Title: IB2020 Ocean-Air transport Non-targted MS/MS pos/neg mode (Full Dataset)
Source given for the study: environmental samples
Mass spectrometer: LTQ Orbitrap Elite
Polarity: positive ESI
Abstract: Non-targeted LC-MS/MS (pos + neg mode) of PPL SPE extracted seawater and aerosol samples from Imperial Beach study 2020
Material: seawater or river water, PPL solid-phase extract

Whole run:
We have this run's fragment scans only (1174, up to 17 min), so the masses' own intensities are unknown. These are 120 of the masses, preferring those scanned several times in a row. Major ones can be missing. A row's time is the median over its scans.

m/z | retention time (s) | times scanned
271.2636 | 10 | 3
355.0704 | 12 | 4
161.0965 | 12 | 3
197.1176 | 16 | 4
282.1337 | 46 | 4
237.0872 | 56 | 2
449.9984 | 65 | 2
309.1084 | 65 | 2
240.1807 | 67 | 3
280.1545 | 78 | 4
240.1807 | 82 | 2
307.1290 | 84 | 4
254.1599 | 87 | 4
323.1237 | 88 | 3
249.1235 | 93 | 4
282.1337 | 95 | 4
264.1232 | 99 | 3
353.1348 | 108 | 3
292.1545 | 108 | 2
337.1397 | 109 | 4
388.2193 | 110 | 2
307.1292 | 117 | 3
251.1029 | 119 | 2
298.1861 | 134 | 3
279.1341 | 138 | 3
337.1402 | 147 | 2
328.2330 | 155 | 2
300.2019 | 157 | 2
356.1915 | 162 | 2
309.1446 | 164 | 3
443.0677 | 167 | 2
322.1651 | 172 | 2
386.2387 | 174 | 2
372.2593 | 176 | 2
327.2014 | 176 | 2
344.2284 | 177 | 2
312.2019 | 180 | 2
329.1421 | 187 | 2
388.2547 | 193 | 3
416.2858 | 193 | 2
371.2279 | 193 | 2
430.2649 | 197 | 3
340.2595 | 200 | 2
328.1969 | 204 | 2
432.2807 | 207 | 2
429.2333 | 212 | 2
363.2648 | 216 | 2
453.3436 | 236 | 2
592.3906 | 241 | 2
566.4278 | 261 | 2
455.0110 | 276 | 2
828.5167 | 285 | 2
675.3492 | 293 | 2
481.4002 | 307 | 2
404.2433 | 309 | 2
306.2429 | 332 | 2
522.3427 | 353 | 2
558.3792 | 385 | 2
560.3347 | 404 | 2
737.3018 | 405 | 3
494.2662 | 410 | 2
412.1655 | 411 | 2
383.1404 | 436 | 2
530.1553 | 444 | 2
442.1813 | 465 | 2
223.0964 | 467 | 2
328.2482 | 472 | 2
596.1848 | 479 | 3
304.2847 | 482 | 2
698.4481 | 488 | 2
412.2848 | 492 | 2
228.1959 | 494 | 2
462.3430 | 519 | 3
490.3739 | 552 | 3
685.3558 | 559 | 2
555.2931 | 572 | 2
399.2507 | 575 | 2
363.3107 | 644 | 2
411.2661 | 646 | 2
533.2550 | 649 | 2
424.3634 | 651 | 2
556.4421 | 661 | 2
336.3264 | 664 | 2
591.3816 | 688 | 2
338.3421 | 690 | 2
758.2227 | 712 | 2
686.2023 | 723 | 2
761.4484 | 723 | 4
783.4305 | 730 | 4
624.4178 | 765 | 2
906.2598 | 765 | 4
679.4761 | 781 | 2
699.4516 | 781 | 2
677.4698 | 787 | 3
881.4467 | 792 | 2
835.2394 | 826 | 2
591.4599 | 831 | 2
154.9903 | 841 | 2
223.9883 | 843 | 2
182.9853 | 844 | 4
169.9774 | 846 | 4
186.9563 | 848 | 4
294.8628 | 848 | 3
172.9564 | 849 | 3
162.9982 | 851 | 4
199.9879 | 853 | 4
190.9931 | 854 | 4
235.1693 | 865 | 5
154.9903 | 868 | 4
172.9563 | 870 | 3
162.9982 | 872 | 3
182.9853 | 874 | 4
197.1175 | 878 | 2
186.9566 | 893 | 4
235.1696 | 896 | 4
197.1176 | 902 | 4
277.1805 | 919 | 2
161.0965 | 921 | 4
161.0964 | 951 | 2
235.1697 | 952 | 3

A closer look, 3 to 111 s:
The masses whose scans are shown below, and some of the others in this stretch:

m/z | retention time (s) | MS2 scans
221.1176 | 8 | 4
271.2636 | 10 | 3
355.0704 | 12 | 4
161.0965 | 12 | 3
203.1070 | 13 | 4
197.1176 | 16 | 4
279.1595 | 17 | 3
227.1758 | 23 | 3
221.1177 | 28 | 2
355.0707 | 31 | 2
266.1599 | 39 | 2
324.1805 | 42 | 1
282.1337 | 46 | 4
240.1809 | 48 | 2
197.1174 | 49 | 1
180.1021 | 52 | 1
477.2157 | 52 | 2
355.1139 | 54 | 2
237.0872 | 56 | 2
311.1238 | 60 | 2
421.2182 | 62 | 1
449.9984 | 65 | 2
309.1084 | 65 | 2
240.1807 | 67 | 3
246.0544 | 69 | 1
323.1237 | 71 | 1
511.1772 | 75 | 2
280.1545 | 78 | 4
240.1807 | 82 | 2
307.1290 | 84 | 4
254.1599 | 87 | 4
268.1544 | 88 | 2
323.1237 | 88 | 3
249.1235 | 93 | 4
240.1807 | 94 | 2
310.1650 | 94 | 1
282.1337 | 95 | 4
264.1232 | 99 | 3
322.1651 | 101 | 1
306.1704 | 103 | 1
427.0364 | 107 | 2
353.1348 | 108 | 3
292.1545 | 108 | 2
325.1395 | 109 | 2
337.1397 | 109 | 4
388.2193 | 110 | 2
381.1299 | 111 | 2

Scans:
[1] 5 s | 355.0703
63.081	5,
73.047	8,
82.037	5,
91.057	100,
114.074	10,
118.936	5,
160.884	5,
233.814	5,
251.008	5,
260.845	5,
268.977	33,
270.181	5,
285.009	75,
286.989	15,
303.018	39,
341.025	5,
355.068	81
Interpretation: Reads as siloxane background ion. A better scan would help confirm this. Confidence 0.93.

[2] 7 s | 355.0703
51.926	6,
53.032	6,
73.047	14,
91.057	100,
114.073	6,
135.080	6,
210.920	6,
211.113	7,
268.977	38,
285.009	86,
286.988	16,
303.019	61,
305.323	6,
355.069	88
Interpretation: Reads as siloxane background ion. Confidence 0.95.

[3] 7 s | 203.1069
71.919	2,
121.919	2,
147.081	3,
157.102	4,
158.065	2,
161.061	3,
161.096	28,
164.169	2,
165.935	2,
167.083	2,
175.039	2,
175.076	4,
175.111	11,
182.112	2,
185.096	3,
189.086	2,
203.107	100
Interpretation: Composition C13H15O2+; not identified further. A better scan would help confirm this. Confidence 0.95.
Possible structures for C13H14O2 [M+H]+ (probability):
14% octadecanoyl-[ACP], C=C(C)C1Cc2cc(C(C)=O)ccc2O1
86% something else
Fragment ions:
147.081: C10H11O+
161.096: C11H13O+
175.076: C11H11O2+
175.111: C12H15O+
185.096: C13H13O+
203.107: precursor

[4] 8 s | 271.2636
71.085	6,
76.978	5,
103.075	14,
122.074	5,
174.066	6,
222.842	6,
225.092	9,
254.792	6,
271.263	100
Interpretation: Composition C17H35O2+; not identified further. A better scan would help confirm this.

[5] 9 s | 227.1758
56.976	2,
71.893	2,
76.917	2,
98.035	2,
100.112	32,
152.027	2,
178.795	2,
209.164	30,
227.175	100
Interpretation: Tentatively 1,8-diazacyclotetradecane-2,7-dione, O=C1CCCCC(=O)NCCCCCCN1 (C12H22N2O2, [M+H]+). Confidence 0.62.
Possible structures for C12H22N2O2 [M+H]+ (probability):
62% 1,8-diazacyclotetradecane-2,7-dione, O=C1CCCCC(=O)NCCCCCCN1
38% something else
Fragment ions:
100.112: C6H14N+
209.164: C12H21N2O+
227.175: precursor

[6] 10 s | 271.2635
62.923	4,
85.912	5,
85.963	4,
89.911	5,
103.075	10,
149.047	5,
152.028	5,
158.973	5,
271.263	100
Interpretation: Likely formula C17H34O2 ([M+H]+, ion C17H35O2+).

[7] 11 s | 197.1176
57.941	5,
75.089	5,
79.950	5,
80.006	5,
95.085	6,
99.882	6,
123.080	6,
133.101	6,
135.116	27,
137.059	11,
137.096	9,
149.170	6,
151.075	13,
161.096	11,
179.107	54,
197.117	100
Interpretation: [M+H]+ of C11H16O3; probably Loliolide, CC1(C)CC(O)CC2(C)OC(=O)C=C12 or a near isomer. Confidence 0.79.
Possible structures for C11H16O3 [M+H]+ (probability):
41% Loliolide, CC1(C)CC(O)CC2(C)OC(=O)C=C12
59% something else
Fragment ions:
95.085: C7H11+
123.080: C8H11O+
133.101: C10H13+
135.116: C10H15+
137.059: C8H9O2+
137.096: C9H13O+
151.075: C9H11O2+
161.096: C11H13O+
179.107: C11H15O2+
197.117: precursor

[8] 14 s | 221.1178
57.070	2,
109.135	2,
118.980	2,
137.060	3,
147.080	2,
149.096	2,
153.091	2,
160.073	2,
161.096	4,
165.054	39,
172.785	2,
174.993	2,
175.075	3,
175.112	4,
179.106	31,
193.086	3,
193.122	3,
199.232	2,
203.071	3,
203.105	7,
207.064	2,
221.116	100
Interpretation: Likely formula C13H16O3 ([M+H]+, ion C13H17O3+). Confidence 0.79.
Fragment ions:
57.070: C4H9+
137.060: C8H9O2+
147.080: C10H11O+
149.096: C10H13O+
153.091: C9H13O2+
161.096: C11H13O+
165.054: C9H9O3+
175.075: C11H11O2+
179.106: C11H15O2+
193.086: C11H13O3+
193.122: C12H17O2+
203.105: C13H15O2+
221.116: precursor

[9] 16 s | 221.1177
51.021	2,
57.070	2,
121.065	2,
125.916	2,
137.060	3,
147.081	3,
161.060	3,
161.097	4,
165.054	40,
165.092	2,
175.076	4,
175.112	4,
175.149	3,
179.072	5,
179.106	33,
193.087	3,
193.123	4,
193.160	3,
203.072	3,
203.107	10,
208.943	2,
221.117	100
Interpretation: Likely formula C13H16O3 ([M+H]+, ion C13H17O3+). Confidence 0.78.
Fragment ions:
57.070: C4H9+
121.065: C8H9O+
137.060: C8H9O2+
161.060: C10H9O2+
165.054: C9H9O3+
175.112: C12H15O+
179.106: C11H15O2+
203.107: C13H15O2+
221.117: precursor

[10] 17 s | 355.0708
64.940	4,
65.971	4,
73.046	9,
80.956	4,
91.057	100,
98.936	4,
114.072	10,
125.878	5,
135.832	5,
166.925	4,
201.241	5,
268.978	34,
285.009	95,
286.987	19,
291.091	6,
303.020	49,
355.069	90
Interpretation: Reads as siloxane background ion. A better scan would help confirm this. Confidence 0.89.

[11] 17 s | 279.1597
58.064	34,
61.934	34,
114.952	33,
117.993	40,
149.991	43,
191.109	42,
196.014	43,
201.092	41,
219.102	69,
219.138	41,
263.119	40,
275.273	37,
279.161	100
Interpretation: Composition C16H23O4+; not identified further. A better scan would help confirm this.

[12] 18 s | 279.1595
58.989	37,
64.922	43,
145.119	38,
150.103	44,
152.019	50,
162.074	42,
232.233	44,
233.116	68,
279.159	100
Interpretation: Composition C16H23O4+; not identified further. A better scan would help confirm this.

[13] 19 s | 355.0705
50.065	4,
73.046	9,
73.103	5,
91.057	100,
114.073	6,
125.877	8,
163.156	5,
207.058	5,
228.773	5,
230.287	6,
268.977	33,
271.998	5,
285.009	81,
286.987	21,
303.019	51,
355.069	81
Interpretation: Reads as siloxane background ion. A better scan would help confirm this. Confidence 0.93.

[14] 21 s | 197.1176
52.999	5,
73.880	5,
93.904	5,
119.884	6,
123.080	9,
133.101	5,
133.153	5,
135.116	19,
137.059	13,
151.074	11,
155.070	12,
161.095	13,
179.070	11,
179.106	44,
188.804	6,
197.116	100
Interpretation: [M+H]+ of C11H16O3; probably Loliolide, CC1(C)CC(O)CC2(C)OC(=O)C=C12 or a near isomer. Confidence 0.78.
Possible structures for C11H16O3 [M+H]+ (probability):
44% Loliolide, CC1(C)CC(O)CC2(C)OC(=O)C=C12
56% something else
Fragment ions:
123.080: C8H11O+
133.101: C10H13+
135.116: C10H15+
137.059: C8H9O2+
151.074: C9H11O2+
155.070: C8H11O3+
161.095: C11H13O+
179.106: C11H15O2+
197.116: precursor

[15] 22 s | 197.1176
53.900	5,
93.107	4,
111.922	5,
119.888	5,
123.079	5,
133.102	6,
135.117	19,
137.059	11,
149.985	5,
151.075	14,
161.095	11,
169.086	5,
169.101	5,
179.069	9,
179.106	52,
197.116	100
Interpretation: [M+H]+ of C11H16O3; probably Loliolide, CC1(C)CC(O)CC2(C)OC(=O)C=C12 or a near isomer. Confidence 0.80.
Possible structures for C11H16O3 [M+H]+ (probability):
42% Loliolide, CC1(C)CC(O)CC2(C)OC(=O)C=C12
58% something else
Fragment ions:
123.079: C8H11O+
133.102: C10H13+
135.117: C10H15+
137.059: C8H9O2+
151.075: C9H11O2+
161.095: C11H13O+
169.086: C9H13O3+
179.106: C11H15O2+
197.116: precursor

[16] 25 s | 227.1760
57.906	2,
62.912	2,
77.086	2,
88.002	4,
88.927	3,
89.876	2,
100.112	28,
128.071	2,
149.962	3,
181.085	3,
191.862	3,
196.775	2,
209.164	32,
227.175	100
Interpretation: Composition C12H23N2O2+; not identified further. A better scan would help confirm this. Confidence 0.97.
Possible structures for C12H22N2O2 [M+H]+ (probability):
16% 1,8-diazacyclotetradecane-2,7-dione, O=C1CCCCC(=O)NCCCCCCN1
84% something else
Fragment ions:
100.112: C6H14N+
128.071: C6H10NO2+
209.164: C12H21N2O+
227.175: precursor

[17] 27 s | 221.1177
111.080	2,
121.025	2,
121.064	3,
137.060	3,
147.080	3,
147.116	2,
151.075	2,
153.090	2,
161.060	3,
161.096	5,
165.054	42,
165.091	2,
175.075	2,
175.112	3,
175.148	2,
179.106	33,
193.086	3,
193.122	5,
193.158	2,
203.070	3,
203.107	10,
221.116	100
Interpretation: Likely formula C13H16O3 ([M+H]+, ion C13H17O3+). Confidence 0.78.
Fragment ions:
121.064: C8H9O+
137.060: C8H9O2+
147.080: C10H11O+
147.116: C11H15+
151.075: C9H11O2+
153.090: C9H13O2+
161.060: C10H9O2+
161.096: C11H13O+
165.054: C9H9O3+
165.091: C10H13O2+
175.112: C12H15O+
179.106: C11H15O2+
193.122: C12H17O2+
203.107: C13H15O2+
221.116: precursor

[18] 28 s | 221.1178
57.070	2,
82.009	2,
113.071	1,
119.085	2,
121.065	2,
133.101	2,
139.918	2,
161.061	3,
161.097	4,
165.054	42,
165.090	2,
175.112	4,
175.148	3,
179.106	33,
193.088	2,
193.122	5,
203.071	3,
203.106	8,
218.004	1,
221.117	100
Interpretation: Likely formula C13H16O3 ([M+H]+, ion C13H17O3+). Confidence 0.80.
Fragment ions:
57.070: C4H9+
121.065: C8H9O+
133.101: C10H13+
165.054: C9H9O3+
175.112: C12H15O+
179.106: C11H15O2+
193.122: C12H17O2+
203.106: C13H15O2+
221.117: precursor

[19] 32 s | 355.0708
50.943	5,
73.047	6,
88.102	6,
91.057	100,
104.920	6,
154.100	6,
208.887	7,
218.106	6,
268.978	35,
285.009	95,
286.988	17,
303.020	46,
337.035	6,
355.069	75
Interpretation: Reads as siloxane background ion. Confidence 0.95.

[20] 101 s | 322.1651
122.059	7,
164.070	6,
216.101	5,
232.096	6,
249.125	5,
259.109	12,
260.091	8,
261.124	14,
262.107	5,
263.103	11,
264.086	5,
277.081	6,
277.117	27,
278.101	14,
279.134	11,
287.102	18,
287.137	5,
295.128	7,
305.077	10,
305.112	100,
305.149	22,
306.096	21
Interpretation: Tentative composition C17H24NO5+. This spectrum alone may not be enough to confirm it. Much of the strong signal is not assigned to this ion.

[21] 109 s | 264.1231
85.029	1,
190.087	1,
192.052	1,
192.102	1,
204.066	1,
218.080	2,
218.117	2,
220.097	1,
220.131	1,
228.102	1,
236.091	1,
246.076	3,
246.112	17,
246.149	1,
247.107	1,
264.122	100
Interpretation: Likely formula C14H17NO4 ([M+H]+, ion C14H18NO4+). Confidence 0.71.
Fragment ions:
218.080: C12H12NO3+
218.117: C13H16NO2+
228.102: C14H14NO2+
236.091: C12H14NO4+
246.112: C14H16NO3+
264.122: precursor

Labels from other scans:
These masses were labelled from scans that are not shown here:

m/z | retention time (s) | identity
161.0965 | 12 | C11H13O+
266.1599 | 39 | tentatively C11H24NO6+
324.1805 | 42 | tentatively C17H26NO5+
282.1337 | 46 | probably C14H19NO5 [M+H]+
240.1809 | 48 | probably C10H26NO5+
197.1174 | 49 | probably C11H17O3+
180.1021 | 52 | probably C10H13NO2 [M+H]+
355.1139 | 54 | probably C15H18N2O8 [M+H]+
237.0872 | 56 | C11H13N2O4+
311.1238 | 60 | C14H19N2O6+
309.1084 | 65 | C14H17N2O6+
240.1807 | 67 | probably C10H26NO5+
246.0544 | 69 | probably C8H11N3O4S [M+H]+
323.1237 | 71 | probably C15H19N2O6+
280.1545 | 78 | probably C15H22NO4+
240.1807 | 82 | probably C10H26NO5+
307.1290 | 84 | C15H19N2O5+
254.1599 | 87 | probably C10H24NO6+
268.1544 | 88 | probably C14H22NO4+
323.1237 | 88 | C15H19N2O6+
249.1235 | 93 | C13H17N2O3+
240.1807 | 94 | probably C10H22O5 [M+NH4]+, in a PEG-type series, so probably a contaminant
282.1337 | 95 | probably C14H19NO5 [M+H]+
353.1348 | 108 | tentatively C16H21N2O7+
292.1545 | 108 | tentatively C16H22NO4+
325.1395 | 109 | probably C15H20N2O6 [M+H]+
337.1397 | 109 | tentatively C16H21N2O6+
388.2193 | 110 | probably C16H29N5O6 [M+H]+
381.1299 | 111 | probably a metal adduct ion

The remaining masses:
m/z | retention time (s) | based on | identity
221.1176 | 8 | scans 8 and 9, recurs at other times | probably C13H16O3 [M+H]+ (perhaps background, or a peak's tail)
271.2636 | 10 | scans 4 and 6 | probably C17H34O2 [M+H]+
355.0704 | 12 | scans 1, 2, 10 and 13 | probably a siloxane background ion
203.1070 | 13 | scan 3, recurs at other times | probably C13H15O2+ (perhaps background, or a peak's tail)
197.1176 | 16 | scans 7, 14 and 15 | likely Loliolide or an isomer, C11H16O3 [M+H]+
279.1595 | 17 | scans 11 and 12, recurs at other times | probably C16H23O4+ (perhaps background, or a peak's tail)
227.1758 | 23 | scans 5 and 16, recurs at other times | tentatively 1,8-diazacyclotetradecane-2,7-dione, C12H22N2O2 [M+H]+, usually a lab contaminant (perhaps background, or a peak's tail)
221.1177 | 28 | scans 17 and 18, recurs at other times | probably C13H16O3 [M+H]+ (perhaps background, or a peak's tail)
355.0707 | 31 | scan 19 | probably a siloxane background ion
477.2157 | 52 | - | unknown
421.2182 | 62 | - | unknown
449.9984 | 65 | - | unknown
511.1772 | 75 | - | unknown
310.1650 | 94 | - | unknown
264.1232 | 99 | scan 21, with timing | probably [M+H-H2O]+ of the molecule that gives 282.1337 (C14H19NO5)
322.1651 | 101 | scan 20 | tentatively C17H24NO5+ (the spectrum may be mixed)
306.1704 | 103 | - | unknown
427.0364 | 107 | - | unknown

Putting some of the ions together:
- At 95 s, 2 masses probably come from one molecule, C14H19NO5: 282.1337 [M+H]+ and 264.1232 [M+H-H2O]+.